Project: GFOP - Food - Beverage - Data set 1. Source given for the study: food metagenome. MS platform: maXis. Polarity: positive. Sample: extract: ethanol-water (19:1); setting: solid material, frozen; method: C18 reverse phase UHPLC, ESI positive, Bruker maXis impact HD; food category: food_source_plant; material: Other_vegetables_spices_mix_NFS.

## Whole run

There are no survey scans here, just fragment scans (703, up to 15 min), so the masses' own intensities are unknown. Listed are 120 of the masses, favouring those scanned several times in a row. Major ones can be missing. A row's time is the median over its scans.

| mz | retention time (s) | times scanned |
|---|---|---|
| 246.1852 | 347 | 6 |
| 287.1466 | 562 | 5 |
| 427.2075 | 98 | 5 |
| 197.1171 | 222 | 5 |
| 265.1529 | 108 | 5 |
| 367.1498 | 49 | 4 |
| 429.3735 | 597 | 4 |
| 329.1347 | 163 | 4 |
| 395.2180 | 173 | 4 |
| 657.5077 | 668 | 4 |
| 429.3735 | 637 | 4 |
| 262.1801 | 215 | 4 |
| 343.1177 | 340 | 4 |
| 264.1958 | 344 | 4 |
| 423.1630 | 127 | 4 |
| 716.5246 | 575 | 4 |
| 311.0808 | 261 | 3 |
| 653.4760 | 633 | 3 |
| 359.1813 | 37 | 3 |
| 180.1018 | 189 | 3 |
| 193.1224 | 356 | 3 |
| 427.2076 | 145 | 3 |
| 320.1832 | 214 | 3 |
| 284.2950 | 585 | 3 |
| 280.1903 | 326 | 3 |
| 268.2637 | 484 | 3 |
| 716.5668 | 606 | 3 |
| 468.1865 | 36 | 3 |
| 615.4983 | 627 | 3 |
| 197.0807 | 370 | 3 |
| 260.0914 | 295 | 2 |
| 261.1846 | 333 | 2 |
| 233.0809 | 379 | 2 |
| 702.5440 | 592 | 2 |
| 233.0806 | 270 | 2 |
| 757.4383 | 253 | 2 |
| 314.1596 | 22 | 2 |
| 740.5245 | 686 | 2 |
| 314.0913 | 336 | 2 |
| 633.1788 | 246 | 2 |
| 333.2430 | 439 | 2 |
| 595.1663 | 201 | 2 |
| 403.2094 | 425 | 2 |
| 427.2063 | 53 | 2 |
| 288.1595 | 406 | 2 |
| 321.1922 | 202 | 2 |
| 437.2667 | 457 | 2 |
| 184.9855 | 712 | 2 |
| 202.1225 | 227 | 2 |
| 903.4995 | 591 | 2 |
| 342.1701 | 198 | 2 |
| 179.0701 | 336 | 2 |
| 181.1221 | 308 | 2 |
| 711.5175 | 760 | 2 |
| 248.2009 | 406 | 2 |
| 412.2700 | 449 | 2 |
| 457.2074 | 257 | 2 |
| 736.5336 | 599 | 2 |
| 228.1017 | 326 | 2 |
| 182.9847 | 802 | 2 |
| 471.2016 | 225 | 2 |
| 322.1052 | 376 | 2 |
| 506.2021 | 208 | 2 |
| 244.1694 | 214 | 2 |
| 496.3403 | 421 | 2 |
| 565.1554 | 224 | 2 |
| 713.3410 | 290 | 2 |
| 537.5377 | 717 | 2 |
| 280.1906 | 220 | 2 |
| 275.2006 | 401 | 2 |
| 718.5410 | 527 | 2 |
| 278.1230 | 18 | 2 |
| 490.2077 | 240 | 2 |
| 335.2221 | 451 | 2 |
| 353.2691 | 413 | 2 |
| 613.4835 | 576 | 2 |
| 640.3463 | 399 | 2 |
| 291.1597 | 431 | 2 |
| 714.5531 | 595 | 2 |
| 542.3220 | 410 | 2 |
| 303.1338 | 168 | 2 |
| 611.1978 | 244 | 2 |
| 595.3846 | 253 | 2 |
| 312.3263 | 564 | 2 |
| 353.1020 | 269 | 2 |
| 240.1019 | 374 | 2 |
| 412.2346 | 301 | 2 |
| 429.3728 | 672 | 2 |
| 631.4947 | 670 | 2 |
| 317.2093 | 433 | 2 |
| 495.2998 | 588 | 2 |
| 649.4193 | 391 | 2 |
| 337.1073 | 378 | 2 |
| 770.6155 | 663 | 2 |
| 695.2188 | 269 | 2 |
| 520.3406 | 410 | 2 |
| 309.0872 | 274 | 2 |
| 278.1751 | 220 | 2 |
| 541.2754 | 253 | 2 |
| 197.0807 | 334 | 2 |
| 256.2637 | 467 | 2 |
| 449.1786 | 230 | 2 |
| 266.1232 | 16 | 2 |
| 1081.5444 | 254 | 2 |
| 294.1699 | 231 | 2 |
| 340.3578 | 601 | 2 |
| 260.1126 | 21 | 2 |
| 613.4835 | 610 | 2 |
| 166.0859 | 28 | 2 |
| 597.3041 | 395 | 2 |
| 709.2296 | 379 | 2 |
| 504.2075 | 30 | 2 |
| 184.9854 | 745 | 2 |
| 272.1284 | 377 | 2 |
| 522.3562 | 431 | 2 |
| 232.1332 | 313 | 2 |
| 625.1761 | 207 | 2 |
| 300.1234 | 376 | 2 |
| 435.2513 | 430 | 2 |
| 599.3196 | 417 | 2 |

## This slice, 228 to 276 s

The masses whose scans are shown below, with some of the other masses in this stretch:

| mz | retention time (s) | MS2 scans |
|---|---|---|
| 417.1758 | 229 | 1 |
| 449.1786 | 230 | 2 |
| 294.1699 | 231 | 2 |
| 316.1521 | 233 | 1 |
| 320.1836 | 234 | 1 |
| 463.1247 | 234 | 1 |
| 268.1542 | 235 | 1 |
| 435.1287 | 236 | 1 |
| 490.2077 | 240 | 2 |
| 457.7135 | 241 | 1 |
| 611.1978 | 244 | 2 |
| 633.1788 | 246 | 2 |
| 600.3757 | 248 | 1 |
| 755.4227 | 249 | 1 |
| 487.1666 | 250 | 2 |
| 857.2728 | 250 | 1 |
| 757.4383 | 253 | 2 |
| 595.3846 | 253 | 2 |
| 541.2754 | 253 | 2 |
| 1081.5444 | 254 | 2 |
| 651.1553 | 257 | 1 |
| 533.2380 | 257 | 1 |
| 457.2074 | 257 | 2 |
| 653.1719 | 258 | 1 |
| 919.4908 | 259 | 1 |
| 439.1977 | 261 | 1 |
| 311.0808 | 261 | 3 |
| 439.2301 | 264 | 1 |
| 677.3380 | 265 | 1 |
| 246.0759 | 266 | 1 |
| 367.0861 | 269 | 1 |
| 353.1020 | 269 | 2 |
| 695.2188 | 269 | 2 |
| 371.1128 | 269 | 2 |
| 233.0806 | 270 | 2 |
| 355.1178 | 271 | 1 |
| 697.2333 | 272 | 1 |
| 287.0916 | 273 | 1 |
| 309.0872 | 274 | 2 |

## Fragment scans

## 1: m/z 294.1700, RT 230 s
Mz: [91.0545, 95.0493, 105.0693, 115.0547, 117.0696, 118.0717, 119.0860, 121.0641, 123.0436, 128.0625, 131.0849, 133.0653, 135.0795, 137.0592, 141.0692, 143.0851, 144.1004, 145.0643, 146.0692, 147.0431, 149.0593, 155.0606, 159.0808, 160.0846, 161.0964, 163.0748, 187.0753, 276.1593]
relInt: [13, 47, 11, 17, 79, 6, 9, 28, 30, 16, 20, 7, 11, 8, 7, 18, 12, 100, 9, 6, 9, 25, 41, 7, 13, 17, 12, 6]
The ion is C16H24NO4+.
Fragment ions: 276.1593 C16H22NO3+ (H2O lost) | 163.0748 C10H11O2+ | 161.0964 C11H13O+ | 159.0808 C11H11O+ | 149.0593 C9H9O2+ | 147.0431 C9H7O2+ | 145.0643 C10H9O+ | 143.0851 C11H11+ | 141.0692 C11H9+ | 137.0592 C8H9O2+ | 135.0795 C9H11O+ | 133.0653 C9H9O+ | 131.0849 C10H11+ | 128.0625 C10H8+• | 123.0436 C7H7O2+ | 121.0641 C8H9O+ | 119.0860 C9H11+ | 117.0696 C9H9+ | 115.0547 C9H7+ | 105.0693 C8H9+ | 95.0493 C6H7O+ | 91.0545 C7H7+

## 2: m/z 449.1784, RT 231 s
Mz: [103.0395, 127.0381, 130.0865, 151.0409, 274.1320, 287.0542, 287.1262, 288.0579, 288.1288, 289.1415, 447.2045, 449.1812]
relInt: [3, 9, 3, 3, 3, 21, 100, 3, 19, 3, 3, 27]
C21H30NaO9+; most likely C21H30O9 as [M+Na]+. No structure assigned.
Fragment ions: 449.1812 precursor | 127.0381 C6H7O3+

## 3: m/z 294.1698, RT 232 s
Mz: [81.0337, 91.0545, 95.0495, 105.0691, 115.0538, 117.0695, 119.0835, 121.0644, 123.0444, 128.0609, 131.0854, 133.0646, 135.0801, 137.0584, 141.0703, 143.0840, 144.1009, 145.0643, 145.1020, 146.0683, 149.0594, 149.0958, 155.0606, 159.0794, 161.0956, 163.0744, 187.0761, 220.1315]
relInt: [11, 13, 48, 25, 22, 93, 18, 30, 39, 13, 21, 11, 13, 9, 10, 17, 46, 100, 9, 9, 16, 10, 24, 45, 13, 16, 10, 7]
The ion is C16H24NO4+.
Fragment ions: 163.0744 C10H11O2+ | 161.0956 C11H13O+ | 159.0794 C11H11O+ | 149.0958 C10H13O+ | 149.0594 C9H9O2+ | 145.0643 C10H9O+ | 144.1009 C7H14NO2+ | 141.0703 C11H9+ | 135.0801 C9H11O+ | 133.0646 C9H9O+ | 131.0854 C10H11+ | 128.0609 C10H8+• | 123.0444 C7H7O2+ | 121.0644 C8H9O+ | 117.0695 C9H9+ | 115.0538 C9H7+ | 105.0691 C8H9+ | 95.0495 C6H7O+ | 91.0545 C7H7+ | 81.0337 C5H5O+

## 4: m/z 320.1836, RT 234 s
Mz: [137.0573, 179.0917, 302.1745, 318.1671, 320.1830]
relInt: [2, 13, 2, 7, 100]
The ion is C16H27NNaO4+.
Fragment ions: 320.1830 precursor | 137.0573 C6H10NaO2+

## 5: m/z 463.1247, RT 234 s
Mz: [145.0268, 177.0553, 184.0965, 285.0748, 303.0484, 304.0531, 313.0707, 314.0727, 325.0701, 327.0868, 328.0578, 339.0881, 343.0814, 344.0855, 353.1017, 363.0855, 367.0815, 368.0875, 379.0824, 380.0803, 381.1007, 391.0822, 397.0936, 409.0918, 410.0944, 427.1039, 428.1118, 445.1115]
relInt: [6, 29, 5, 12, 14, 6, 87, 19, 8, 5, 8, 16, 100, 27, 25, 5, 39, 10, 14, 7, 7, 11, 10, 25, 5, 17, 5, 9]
The ion is C22H23O11+. Class: Flavonoids.
Fragment ions: 445.1115 C22H21O10+ (H2O lost) | 427.1039 C22H19O9+ (2 H2O lost) | 409.0918 C22H17O8+ (3 H2O lost) | 391.0822 C22H15O7+ | 379.0824 C21H15O7+ | 367.0815 C20H15O7+ | 363.0855 C21H15O6+ | 353.1017 C20H17O6+ | 343.0814 C18H15O7+ | 327.0868 C18H15O6+ | 325.0701 C18H13O6+ | 313.0707 C17H13O6+ | 303.0484 C15H11O7+ | 285.0748 C16H13O5+ | 177.0553 C10H9O3+

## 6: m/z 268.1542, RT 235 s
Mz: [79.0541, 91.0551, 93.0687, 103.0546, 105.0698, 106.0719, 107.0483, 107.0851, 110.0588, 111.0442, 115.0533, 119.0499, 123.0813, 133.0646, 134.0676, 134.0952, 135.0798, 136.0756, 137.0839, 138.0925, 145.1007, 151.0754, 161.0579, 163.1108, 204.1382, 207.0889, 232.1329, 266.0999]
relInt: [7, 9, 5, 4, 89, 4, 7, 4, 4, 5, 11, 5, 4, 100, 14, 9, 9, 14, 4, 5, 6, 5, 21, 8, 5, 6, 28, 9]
The ion is C14H22NO4+.
Fragment ions: 232.1329 C14H18NO2+ (2 H2O lost) | 204.1382 C13H18NO+ (CH2O2 + H2O lost) | 163.1108 C11H15O+ | 151.0754 C9H11O2+ | 145.1007 C11H13+ | 136.0756 C8H10NO+ | 135.0798 C9H11O+ | 133.0646 C9H9O+ | 119.0499 C8H7O+ | 115.0533 C9H7+ | 111.0442 C6H7O2+ | 107.0851 C8H11+ | 107.0483 C7H7O+ | 105.0698 C8H9+ | 103.0546 C8H7+ | 91.0551 C7H7+ | 79.0541 C6H7+

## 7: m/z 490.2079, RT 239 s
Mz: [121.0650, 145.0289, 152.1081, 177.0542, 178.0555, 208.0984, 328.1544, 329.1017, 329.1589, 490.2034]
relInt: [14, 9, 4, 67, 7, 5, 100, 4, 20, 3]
C25H32NO9+; most likely C25H31NO9 as [M+H]+. No structure assigned.
Fragment ions: 490.2034 precursor | 328.1544 C19H22NO4+ | 177.0542 C10H9O3+ | 145.0289 C9H5O2+ | 121.0650 C8H9O+

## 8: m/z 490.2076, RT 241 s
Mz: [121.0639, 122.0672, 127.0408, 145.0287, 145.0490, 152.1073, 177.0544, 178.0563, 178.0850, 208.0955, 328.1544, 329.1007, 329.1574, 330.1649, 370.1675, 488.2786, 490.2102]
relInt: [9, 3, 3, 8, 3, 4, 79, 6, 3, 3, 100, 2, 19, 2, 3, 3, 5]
C25H32NO9+; most likely C25H31NO9 as [M+H]+. No structure assigned.
Fragment ions: 490.2102 precursor | 328.1544 C19H22NO4+ | 177.0544 C10H9O3+ | 145.0287 C9H5O2+ | 121.0639 C8H9O+

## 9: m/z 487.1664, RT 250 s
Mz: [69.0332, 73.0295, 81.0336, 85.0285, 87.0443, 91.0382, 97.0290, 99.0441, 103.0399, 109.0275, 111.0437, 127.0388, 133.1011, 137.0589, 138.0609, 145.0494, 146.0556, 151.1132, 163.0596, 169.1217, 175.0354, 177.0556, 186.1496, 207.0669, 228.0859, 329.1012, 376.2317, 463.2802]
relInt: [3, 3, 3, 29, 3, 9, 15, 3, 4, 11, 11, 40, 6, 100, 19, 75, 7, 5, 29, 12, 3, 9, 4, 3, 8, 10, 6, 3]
The ion is C18H31O15+.
Fragment ions: 169.1217 C10H17O2+ | 163.0596 C6H11O5+ | 145.0494 C6H9O4+ | 137.0589 C8H9O2+ | 133.1011 C10H13+ | 127.0388 C6H7O3+ | 111.0437 C6H7O2+ | 109.0275 C6H5O2+ | 97.0290 C5H5O2+ | 91.0382 C3H7O3+ | 85.0285 C4H5O2+

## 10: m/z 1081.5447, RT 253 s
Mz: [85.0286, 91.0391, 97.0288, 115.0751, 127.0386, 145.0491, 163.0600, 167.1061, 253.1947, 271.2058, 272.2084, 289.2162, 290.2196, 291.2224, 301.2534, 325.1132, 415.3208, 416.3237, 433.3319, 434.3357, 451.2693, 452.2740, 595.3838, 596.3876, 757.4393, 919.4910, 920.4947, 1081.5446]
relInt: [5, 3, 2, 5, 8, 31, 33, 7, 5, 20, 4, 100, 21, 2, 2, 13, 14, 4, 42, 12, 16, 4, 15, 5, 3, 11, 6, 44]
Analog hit: Tomatoside A | CC(CCC1(O)OC2CC3C4CCC5CC(OC6OC(CO)C(OC7OC(CO)C(O)C(O)C7OC7OC(CO)C(O)C(O)C7O)C(O)C6O)CCC5(C)C4CCC3(C)C2C1C)COC1OC(CO)C(O)C(O)C1O | [M+H-H2O]+ | delta +15.9949 | +O. (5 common, 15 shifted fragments) Ion formula C51H85O24+. The link is tentative.
Fragment ions: 1081.5446 precursor | 757.4393 C39H65O14+ | 595.3838 C33H55O9+ | 451.2693 C25H39O7+ | 433.3319 C27H45O4+ | 325.1132 C12H21O10+ | 301.2534 C21H33O+ | 289.2162 C19H29O2+ | 167.1061 C10H15O2+ | 163.0600 C6H11O5+ | 145.0491 C6H9O4+ | 115.0751 C6H11O2+

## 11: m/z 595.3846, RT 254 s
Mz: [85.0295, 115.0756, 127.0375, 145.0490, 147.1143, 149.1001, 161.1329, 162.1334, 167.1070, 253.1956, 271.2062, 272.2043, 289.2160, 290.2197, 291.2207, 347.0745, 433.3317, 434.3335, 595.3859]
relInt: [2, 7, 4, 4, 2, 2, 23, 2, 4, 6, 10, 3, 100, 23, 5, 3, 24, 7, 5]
C33H55O9+; most likely C33H54O9 as [M+H]+. No structure assigned. Class: Steroids and steroid derivatives.
Fragment ions: 595.3859 precursor | 433.3317 C27H45O4+ | 289.2160 C19H29O2+ | 271.2062 C19H27O+ | 253.1956 C19H25+ | 161.1329 C12H17+ | 145.0490 C6H9O4+ | 115.0756 C6H11O2+

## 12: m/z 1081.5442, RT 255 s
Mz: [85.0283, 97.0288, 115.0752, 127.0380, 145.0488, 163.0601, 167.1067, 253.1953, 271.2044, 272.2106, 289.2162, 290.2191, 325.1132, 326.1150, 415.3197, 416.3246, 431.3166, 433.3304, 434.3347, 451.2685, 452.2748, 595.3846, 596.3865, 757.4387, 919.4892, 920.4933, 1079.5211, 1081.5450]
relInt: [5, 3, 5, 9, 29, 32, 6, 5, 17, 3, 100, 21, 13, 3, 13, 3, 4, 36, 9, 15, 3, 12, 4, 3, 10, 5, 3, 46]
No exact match. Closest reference: Tomatoside A, CC(CCC1(O)OC2CC3C4CCC5CC(OC6OC(CO)C(OC7OC(CO)C(O)C(O)C7OC7OC(CO)C(O)C(O)C7O)C(O)C6O)CCC5(C)C4CCC3(C)C2C1C)COC1OC(CO)C(O)C(O)C1O ([M+H-H2O]+ 1065.5476), shifted by +15.9949 (+O). (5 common, 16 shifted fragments) That gives C51H85O24+. The scaffold is a hypothesis.
Fragment ions: 1081.5450 precursor | 757.4387 C39H65O14+ | 595.3846 C33H55O9+ | 451.2685 C25H39O7+ | 433.3304 C27H45O4+ | 325.1132 C12H21O10+ | 289.2162 C19H29O2+ | 167.1067 C10H15O2+ | 163.0601 C6H11O5+ | 145.0488 C6H9O4+ | 115.0752 C6H11O2+

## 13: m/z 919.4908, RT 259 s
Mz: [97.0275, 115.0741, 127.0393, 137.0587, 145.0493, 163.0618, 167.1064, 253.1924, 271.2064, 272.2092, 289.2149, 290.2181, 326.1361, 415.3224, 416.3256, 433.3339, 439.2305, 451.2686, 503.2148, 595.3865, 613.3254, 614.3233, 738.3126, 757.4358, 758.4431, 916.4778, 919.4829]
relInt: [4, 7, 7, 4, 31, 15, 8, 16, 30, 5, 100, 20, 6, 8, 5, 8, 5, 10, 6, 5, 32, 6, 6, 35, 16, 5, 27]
The ion is C45H75O19+. Class: Steroids and steroid derivatives.
Fragment ions: 919.4829 precursor | 758.4431 C39H66O14+• | 757.4358 C39H65O14+ | 451.2686 C25H39O7+ | 439.2305 C23H35O8+ | 289.2149 C19H29O2+ | 271.2064 C19H27O+ | 167.1064 C10H15O2+ | 145.0493 C6H9O4+ | 137.0587 C8H9O2+ | 127.0393 C6H7O3+ | 97.0275 C5H5O2+

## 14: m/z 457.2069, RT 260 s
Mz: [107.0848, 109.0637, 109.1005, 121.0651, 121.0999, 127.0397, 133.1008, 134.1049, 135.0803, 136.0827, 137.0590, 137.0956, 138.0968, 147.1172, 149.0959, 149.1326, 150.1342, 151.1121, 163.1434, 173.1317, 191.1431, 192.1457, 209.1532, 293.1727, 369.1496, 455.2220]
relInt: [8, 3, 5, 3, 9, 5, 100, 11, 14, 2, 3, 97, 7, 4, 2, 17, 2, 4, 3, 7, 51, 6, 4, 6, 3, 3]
C22H33O10+; most likely C22H32O10 as [M+H]+. No structure assigned. Class: Fatty Acyls.
Fragment ions: 209.1532 C13H21O2+ | 191.1431 C13H19O+ | 173.1317 C13H17+ | 149.1326 C11H17+ | 147.1172 C11H15+ | 137.0956 C9H13O+ | 135.0803 C9H11O+ | 133.1008 C10H13+ | 127.0397 C6H7O3+ | 109.1005 C8H13+ | 107.0848 C8H11+
Possible structures for C22H32O10 [M+H]+ (probability): CC1=CC(=O)CC(C)(C)C1C=CC(C)OC1OC(COC(=O)CC(=O)O)C(O)C(O)C1O (in silico): 21% | not listed: 79%

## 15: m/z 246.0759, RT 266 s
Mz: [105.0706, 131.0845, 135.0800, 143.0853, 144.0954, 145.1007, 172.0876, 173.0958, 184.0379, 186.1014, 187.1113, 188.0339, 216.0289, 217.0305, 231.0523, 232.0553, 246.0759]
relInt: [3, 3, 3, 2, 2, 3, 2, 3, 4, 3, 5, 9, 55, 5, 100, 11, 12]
Tentative: Haplopine (C13H11NO4, [M+H]+), COc1c2ccoc2nc2c(OC)c(O)ccc12, or a close isomer.
Fragment ions: 246.0759 precursor | 231.0523 C12H9NO4+• | 216.0289 C11H6NO4+ (C2H6 lost) | 188.0339 C10H6NO3+ (C3H6O lost)

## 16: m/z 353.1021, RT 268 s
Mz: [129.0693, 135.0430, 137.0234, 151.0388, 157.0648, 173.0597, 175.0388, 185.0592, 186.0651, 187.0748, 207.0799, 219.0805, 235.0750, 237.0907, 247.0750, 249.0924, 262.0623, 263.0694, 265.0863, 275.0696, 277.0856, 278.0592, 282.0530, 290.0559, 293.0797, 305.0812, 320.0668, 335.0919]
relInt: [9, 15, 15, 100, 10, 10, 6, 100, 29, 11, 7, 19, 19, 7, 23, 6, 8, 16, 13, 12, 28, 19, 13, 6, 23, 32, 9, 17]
The ion is C20H17O6+.
Fragment ions: 335.0919 C20H15O5+ (H2O lost) | 305.0812 C19H13O4+ (CH4O2 lost) | 293.0797 C18H13O4+ (C2H4O2 lost) | 282.0530 C16H10O5+• | 277.0856 C18H13O3+ (C2H4O3 lost) | 275.0696 C18H11O3+ (C2H6O3 lost) | 265.0863 C17H13O3+ (C3H4O3 lost) | 263.0694 C17H11O3+ (C3H6O3 lost) | 247.0750 C17H11O2+ | 237.0907 C16H13O2+ | 235.0750 C16H11O2+ | 219.0805 C16H11O+ | 207.0799 C15H11O+ | 187.0748 C12H11O2+ | 185.0592 C12H9O2+ | 175.0388 C10H7O3+ | 173.0597 C11H9O2+ | 157.0648 C11H9O+ | 151.0388 C8H7O3+ | 137.0234 C7H5O3+ | 135.0430 C8H7O2+ | 129.0693 C10H9+

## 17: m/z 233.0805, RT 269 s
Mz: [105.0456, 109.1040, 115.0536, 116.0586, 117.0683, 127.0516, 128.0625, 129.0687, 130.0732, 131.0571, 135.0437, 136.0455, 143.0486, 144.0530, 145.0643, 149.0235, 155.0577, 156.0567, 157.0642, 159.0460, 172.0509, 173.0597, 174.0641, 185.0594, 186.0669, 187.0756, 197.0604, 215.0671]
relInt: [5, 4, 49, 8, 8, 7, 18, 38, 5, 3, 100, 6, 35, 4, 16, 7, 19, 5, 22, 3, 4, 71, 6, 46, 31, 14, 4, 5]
The ion is C13H13O4+. Class: Benzodioxoles.
Fragment ions: 187.0756 C12H11O2+ (CH2O2 lost) | 186.0669 C12H10O2+• | 185.0594 C12H9O2+ (CH4O2 lost) | 173.0597 C11H9O2+ (C2H4O2 lost) | 157.0642 C11H9O+ (C2H4O3 lost) | 149.0235 C8H5O3+ (C5H8O lost) | 145.0643 C10H9O+ (C3H4O3 lost) | 143.0486 C10H7O+ (C3H6O3 lost) | 135.0437 C8H7O2+ (C5H6O2 lost) | 129.0687 C10H9+ | 128.0625 C10H8+• | 115.0536 C9H7+

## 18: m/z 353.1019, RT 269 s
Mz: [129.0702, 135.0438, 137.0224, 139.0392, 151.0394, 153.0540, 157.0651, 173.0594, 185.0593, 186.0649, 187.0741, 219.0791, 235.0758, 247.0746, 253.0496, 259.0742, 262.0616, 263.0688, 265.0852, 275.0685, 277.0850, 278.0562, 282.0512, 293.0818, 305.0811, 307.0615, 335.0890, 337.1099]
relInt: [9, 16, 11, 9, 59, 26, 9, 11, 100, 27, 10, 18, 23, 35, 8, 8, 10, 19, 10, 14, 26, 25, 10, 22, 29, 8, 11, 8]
The ion is C20H17O6+.
Fragment ions: 305.0811 C19H13O4+ (CH4O2 lost) | 293.0818 C18H13O4+ (C2H4O2 lost) | 282.0512 C16H10O5+• | 278.0562 C17H10O4+• | 277.0850 C18H13O3+ (C2H4O3 lost) | 275.0685 C18H11O3+ (C2H6O3 lost) | 265.0852 C17H13O3+ (C3H4O3 lost) | 263.0688 C17H11O3+ (C3H6O3 lost) | 259.0742 C18H11O2+ (C2H6O4 lost) | 253.0496 C15H9O4+ | 247.0746 C17H11O2+ | 235.0758 C16H11O2+ | 219.0791 C16H11O+ | 187.0741 C12H11O2+ | 185.0593 C12H9O2+ | 173.0594 C11H9O2+ | 157.0651 C11H9O+ | 153.0540 C8H9O3+ | 151.0394 C8H7O3+ | 139.0392 C7H7O3+ | 137.0224 C7H5O3+ | 135.0438 C8H7O2+ | 129.0702 C10H9+

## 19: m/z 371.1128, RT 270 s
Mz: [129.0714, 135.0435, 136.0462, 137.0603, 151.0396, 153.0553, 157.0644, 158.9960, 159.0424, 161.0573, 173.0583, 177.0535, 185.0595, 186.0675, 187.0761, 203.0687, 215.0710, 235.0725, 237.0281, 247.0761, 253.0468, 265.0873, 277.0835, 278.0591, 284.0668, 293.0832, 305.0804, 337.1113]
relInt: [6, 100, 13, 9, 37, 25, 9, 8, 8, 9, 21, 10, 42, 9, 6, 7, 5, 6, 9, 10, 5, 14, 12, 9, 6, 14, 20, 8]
C20H19O7+; most likely C20H18O7 as [M+H]+. No structure assigned. This scan alone may not settle the call.
Fragment ions: 305.0804 C19H13O4+ | 247.0761 C17H11O2+ | 185.0595 C12H9O2+ | 177.0535 C10H9O3+ | 157.0644 C11H9O+ | 153.0553 C8H9O3+ | 151.0396 C8H7O3+ | 137.0603 C8H9O2+ | 135.0435 C8H7O2+

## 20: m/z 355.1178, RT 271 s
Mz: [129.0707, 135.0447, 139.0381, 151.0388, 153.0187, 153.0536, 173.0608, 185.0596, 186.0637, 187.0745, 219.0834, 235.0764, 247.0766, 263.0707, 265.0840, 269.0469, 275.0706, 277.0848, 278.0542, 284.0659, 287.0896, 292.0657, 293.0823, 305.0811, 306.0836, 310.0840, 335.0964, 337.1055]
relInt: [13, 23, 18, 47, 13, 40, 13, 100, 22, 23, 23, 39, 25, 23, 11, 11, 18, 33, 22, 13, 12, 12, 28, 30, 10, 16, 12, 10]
The ion is C20H19O6+.
Fragment ions: 337.1055 C20H17O5+ (H2O lost) | 310.0840 C18H14O5+• | 305.0811 C19H13O4+ | 287.0896 C16H15O5+ (C4H4O lost) | 277.0848 C18H13O3+ (C2H6O3 lost) | 275.0706 C18H11O3+ | 263.0707 C17H11O3+ (C3H8O3 lost) | 187.0745 C12H11O2+ | 185.0596 C12H9O2+ | 153.0536 C8H9O3+ | 153.0187 C7H5O4+ | 151.0388 C8H7O3+ | 139.0381 C7H7O3+ | 135.0447 C8H7O2+

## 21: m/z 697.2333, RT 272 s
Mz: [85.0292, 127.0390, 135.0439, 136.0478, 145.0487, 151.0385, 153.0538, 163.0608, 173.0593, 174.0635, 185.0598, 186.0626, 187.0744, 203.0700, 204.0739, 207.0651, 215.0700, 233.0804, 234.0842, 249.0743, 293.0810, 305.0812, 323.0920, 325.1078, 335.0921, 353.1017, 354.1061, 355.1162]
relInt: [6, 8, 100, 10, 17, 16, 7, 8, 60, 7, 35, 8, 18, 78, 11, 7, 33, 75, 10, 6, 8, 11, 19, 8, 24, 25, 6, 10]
C32H41O17+; most likely C32H40O17 as [M+H]+. No structure assigned.
Fragment ions: 355.1162 C20H19O6+ | 353.1017 C20H17O6+ | 335.0921 C20H15O5+ | 325.1078 C19H17O5+ | 323.0920 C19H15O5+ | 305.0812 C19H13O4+ | 293.0810 C18H13O4+ | 249.0743 C13H13O5+ | 233.0804 C13H13O4+ | 215.0700 C13H11O3+ | 207.0651 C11H11O4+ | 203.0700 C12H11O3+ | 187.0744 C12H11O2+ | 185.0598 C12H9O2+ | 173.0593 C11H9O2+ | 163.0608 C6H11O5+ | 153.0538 C8H9O3+ | 151.0385 C8H7O3+ | 145.0487 C6H9O4+ | 135.0439 C8H7O2+ | 127.0390 C6H7O3+ | 85.0292 C4H5O2+
Possible structures for C32H40O17 [M+H]+ (probability): Sesamolinol 4'-O-b-glucosyl (1->6)-O-b-glucoside, COc1cc(OC2OCC3C(c4ccc5c(c4)OCO5)OCC23)ccc1OC1OC(COC2OC(CO)C(O)C(O)C2O)C(O)C(O)C1O: 29% | COc1cc(C2OCC3C(c4ccc5c(c4)OCO5)OCC23)c(O)cc1OC1OC(COC2OC(CO)C(O)C(O)C2O)C(O)C(O)C1O (in silico): 11% | not listed: 60%

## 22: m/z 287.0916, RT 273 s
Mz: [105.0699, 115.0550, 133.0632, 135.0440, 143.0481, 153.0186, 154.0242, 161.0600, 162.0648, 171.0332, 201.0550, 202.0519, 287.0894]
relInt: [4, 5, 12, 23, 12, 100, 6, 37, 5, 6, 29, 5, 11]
Level 3: C16H14O5 | [M+H]+ | isosakuranetin or isomer | COc1ccc(C2CC(=O)c3c(O)cc(O)cc3O2)cc1.
Fragment ions: 287.0894 precursor | 161.0600 C10H9O2+ | 153.0186 C7H5O4+ | 105.0699 C8H9+

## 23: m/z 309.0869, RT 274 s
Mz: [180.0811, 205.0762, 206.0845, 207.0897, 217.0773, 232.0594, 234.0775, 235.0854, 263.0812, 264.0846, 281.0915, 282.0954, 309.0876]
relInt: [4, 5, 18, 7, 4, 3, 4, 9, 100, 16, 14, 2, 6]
[M+H]+ of C17H12N2O4, probably Flazin, O=C(O)c1cc2c([nH]c3ccccc32)c(-c2ccc(CO)o2)n1.
Fragment ions: 309.0876 precursor | 281.0915 C16H13N2O3+ (CO lost) | 263.0812 C16H11N2O2+ (CH2O2 lost) | 235.0854 C15H11N2O+ (C2H2O3 lost) | 206.0845 C14H10N2+• | 205.0762 C14H9N2+
Possible structures for C17H12N2O4 [M+H]+ (probability): Flazin, O=C(O)c1cc2c([nH]c3ccccc32)c(-c2ccc(CO)o2)n1: 81% | not listed: 19%

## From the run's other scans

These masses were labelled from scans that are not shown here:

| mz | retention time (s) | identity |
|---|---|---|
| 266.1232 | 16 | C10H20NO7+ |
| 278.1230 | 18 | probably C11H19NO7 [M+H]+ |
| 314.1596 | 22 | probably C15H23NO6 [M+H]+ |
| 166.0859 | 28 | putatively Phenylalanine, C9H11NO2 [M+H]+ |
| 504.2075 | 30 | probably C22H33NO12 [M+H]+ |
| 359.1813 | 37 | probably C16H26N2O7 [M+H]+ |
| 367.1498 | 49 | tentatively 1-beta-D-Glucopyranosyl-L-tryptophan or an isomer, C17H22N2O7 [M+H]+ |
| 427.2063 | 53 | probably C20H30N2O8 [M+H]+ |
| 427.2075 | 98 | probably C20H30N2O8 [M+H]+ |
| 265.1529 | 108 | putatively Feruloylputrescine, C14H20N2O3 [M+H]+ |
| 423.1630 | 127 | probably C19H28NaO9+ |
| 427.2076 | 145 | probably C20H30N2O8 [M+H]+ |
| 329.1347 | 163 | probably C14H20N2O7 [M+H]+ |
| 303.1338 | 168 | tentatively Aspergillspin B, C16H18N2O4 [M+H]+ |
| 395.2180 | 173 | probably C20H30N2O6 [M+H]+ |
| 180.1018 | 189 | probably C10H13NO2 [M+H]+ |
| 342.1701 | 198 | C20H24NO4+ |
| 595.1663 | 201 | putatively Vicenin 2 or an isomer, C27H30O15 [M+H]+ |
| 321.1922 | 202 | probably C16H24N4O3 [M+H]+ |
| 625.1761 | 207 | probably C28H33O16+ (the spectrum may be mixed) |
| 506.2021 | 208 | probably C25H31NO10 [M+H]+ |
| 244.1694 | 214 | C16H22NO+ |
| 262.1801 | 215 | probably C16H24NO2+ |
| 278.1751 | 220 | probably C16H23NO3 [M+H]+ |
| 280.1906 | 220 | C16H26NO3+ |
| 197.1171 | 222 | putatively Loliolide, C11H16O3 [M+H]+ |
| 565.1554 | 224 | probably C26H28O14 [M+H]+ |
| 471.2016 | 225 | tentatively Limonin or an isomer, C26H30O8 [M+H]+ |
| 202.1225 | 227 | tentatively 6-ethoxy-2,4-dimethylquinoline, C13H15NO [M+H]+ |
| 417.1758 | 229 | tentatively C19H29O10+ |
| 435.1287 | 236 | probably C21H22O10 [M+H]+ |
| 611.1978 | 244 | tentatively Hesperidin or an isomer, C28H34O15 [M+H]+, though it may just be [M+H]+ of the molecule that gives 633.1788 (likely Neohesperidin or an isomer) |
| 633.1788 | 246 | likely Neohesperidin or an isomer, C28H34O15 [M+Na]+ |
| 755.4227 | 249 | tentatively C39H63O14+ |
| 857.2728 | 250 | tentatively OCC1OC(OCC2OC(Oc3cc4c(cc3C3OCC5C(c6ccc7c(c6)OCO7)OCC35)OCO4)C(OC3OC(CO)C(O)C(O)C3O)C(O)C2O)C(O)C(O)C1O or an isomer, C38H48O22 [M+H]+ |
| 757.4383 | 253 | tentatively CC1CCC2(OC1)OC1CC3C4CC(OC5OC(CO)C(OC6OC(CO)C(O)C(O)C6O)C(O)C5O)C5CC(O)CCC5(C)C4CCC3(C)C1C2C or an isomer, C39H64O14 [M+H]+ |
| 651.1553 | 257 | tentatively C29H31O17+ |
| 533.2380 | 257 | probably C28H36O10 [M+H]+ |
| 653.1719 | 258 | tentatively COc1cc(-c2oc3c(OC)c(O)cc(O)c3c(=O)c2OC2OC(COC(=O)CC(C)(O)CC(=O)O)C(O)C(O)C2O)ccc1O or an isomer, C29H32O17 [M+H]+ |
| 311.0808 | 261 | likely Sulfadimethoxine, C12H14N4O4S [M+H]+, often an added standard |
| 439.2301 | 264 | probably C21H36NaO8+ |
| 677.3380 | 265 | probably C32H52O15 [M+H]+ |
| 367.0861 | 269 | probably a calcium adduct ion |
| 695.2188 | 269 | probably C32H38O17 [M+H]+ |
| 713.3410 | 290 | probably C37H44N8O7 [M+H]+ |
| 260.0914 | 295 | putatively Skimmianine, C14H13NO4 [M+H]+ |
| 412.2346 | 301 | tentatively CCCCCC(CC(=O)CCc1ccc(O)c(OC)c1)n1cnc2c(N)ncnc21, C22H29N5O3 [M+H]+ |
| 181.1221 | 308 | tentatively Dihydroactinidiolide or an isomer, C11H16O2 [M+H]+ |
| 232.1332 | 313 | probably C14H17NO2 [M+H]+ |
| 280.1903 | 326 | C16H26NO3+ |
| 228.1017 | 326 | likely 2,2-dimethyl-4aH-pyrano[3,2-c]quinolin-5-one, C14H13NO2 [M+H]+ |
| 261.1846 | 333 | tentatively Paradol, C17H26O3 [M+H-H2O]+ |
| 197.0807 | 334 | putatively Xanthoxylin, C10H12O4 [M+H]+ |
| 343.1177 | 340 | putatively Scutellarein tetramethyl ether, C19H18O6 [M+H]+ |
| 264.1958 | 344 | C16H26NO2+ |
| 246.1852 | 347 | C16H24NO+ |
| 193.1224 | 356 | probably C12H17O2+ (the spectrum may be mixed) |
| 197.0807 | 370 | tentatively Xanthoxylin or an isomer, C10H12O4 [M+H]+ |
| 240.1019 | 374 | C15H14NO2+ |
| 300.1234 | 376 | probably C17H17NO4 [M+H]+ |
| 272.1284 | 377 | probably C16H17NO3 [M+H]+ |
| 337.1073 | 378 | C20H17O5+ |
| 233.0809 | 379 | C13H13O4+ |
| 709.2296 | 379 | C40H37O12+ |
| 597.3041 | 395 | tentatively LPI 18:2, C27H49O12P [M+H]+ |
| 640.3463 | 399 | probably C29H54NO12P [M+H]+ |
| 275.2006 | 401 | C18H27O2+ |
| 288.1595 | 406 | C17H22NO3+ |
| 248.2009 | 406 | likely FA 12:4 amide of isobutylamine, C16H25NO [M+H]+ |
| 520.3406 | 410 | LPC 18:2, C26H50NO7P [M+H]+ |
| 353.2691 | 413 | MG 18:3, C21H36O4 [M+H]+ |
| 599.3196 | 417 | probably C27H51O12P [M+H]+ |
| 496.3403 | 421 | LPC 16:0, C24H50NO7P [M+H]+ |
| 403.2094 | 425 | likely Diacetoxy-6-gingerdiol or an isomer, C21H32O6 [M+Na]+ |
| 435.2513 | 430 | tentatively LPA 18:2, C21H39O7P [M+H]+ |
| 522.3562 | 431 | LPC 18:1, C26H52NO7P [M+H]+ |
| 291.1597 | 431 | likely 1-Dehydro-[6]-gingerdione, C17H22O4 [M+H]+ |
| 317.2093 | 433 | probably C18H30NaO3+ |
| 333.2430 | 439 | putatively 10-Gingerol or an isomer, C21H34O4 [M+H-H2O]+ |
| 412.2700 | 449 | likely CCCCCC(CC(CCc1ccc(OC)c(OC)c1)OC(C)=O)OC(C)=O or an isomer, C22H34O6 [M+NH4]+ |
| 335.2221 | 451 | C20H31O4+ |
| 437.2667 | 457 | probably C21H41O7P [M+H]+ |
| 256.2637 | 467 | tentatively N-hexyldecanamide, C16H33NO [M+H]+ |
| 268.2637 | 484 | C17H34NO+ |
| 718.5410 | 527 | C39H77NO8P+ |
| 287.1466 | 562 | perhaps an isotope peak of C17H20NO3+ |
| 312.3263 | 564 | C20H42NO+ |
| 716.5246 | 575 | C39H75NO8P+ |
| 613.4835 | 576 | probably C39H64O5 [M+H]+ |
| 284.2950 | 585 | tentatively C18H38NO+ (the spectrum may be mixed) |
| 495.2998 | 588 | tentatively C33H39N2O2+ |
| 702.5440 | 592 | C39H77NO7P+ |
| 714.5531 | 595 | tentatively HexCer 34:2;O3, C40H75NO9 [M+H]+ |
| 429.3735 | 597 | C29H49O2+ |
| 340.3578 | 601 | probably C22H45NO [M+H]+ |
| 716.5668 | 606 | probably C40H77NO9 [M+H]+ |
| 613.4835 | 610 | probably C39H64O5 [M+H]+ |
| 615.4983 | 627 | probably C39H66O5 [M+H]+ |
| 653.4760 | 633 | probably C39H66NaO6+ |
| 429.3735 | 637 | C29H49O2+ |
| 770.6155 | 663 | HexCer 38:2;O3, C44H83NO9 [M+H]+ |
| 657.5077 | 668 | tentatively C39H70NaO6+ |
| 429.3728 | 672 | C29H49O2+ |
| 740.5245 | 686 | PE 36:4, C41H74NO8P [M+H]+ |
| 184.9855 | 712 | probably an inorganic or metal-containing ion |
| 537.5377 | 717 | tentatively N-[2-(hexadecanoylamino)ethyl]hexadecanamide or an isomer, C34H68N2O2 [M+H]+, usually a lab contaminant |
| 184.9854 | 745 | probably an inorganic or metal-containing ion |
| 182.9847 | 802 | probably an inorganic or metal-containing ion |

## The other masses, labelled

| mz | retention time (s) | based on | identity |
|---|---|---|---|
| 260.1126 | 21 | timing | probably [M+H-H2O]+ of the molecule that gives 278.1230 (C11H19NO7) |
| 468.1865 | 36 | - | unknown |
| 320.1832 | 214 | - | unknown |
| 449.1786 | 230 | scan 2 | probably C21H30O9 [M+Na]+ |
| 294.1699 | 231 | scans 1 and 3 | C16H24NO4+ |
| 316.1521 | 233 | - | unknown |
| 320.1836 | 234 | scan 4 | C16H27NNaO4+ |
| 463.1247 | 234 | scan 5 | C22H23O11+ |
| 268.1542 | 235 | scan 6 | C14H22NO4+ |
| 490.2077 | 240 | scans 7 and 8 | probably C25H31NO9 [M+H]+ |
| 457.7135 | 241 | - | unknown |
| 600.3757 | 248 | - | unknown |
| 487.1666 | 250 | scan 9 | C18H31O15+ |
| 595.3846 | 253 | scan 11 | probably C33H54O9 [M+H]+ |
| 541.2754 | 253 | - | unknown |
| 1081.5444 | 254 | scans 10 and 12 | C51H85O24+ |
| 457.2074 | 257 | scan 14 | probably C22H32O10 [M+H]+ |
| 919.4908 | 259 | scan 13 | C45H75O19+ |
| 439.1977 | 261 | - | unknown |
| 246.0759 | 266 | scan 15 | tentatively Haplopine or an isomer, C13H11NO4 [M+H]+ |
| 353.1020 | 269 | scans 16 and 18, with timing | probably [M+H-H2O]+ of the molecule that gives 371.1128 (C20H18O7) |
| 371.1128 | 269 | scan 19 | probably C20H18O7 [M+H]+ |
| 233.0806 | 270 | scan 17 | C13H13O4+ |
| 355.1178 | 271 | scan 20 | C20H19O6+ |
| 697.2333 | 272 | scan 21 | probably C32H40O17 [M+H]+ |
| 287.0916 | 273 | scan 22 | tentatively isosakuranetin or an isomer, C16H14O5 [M+H]+ |
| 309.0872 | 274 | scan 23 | likely Flazin, C17H12N2O4 [M+H]+ |
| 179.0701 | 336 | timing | probably [M+H-H2O]+ of the molecule that gives 197.0807 (putatively Xanthoxylin) |
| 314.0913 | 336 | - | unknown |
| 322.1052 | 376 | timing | probably [M+Na]+ of the molecule that gives 300.1234 (C17H17NO4) |
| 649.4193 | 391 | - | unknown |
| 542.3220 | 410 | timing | probably [M+Na]+ of the molecule that gives 520.3406 (LPC 18:2) |
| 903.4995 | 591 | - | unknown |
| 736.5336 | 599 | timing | probably [M+Na]+ of the molecule that gives 714.5531 (tentatively HexCer 34:2;O3) |
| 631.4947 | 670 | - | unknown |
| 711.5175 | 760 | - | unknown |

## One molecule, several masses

- At 18 s, 2 masses probably come from one molecule, C11H19NO7: 278.1230 [M+H]+ and 260.1126 [M+H-H2O]+.
- At 269 s, 2 masses probably come from one molecule, C20H18O7: 371.1128 [M+H]+ and 353.1020 [M+H-H2O]+.
- At 334 s, 2 masses probably come from one molecule, putatively Xanthoxylin (C10H12O4): 197.0807 [M+H]+ and 179.0701 [M+H-H2O]+.
- At 376 s, 2 masses probably come from one molecule, C17H17NO4: 300.1234 [M+H]+ and 322.1052 [M+Na]+.
- At 410 s, 2 masses probably come from one molecule, LPC 18:2 (C26H50NO7P): 520.3406 [M+H]+ and 542.3220 [M+Na]+.
- At 595 s, 2 masses probably come from one molecule, tentatively HexCer 34:2;O3 (C40H75NO9): 714.5531 [M+H]+ and 736.5336 [M+Na]+.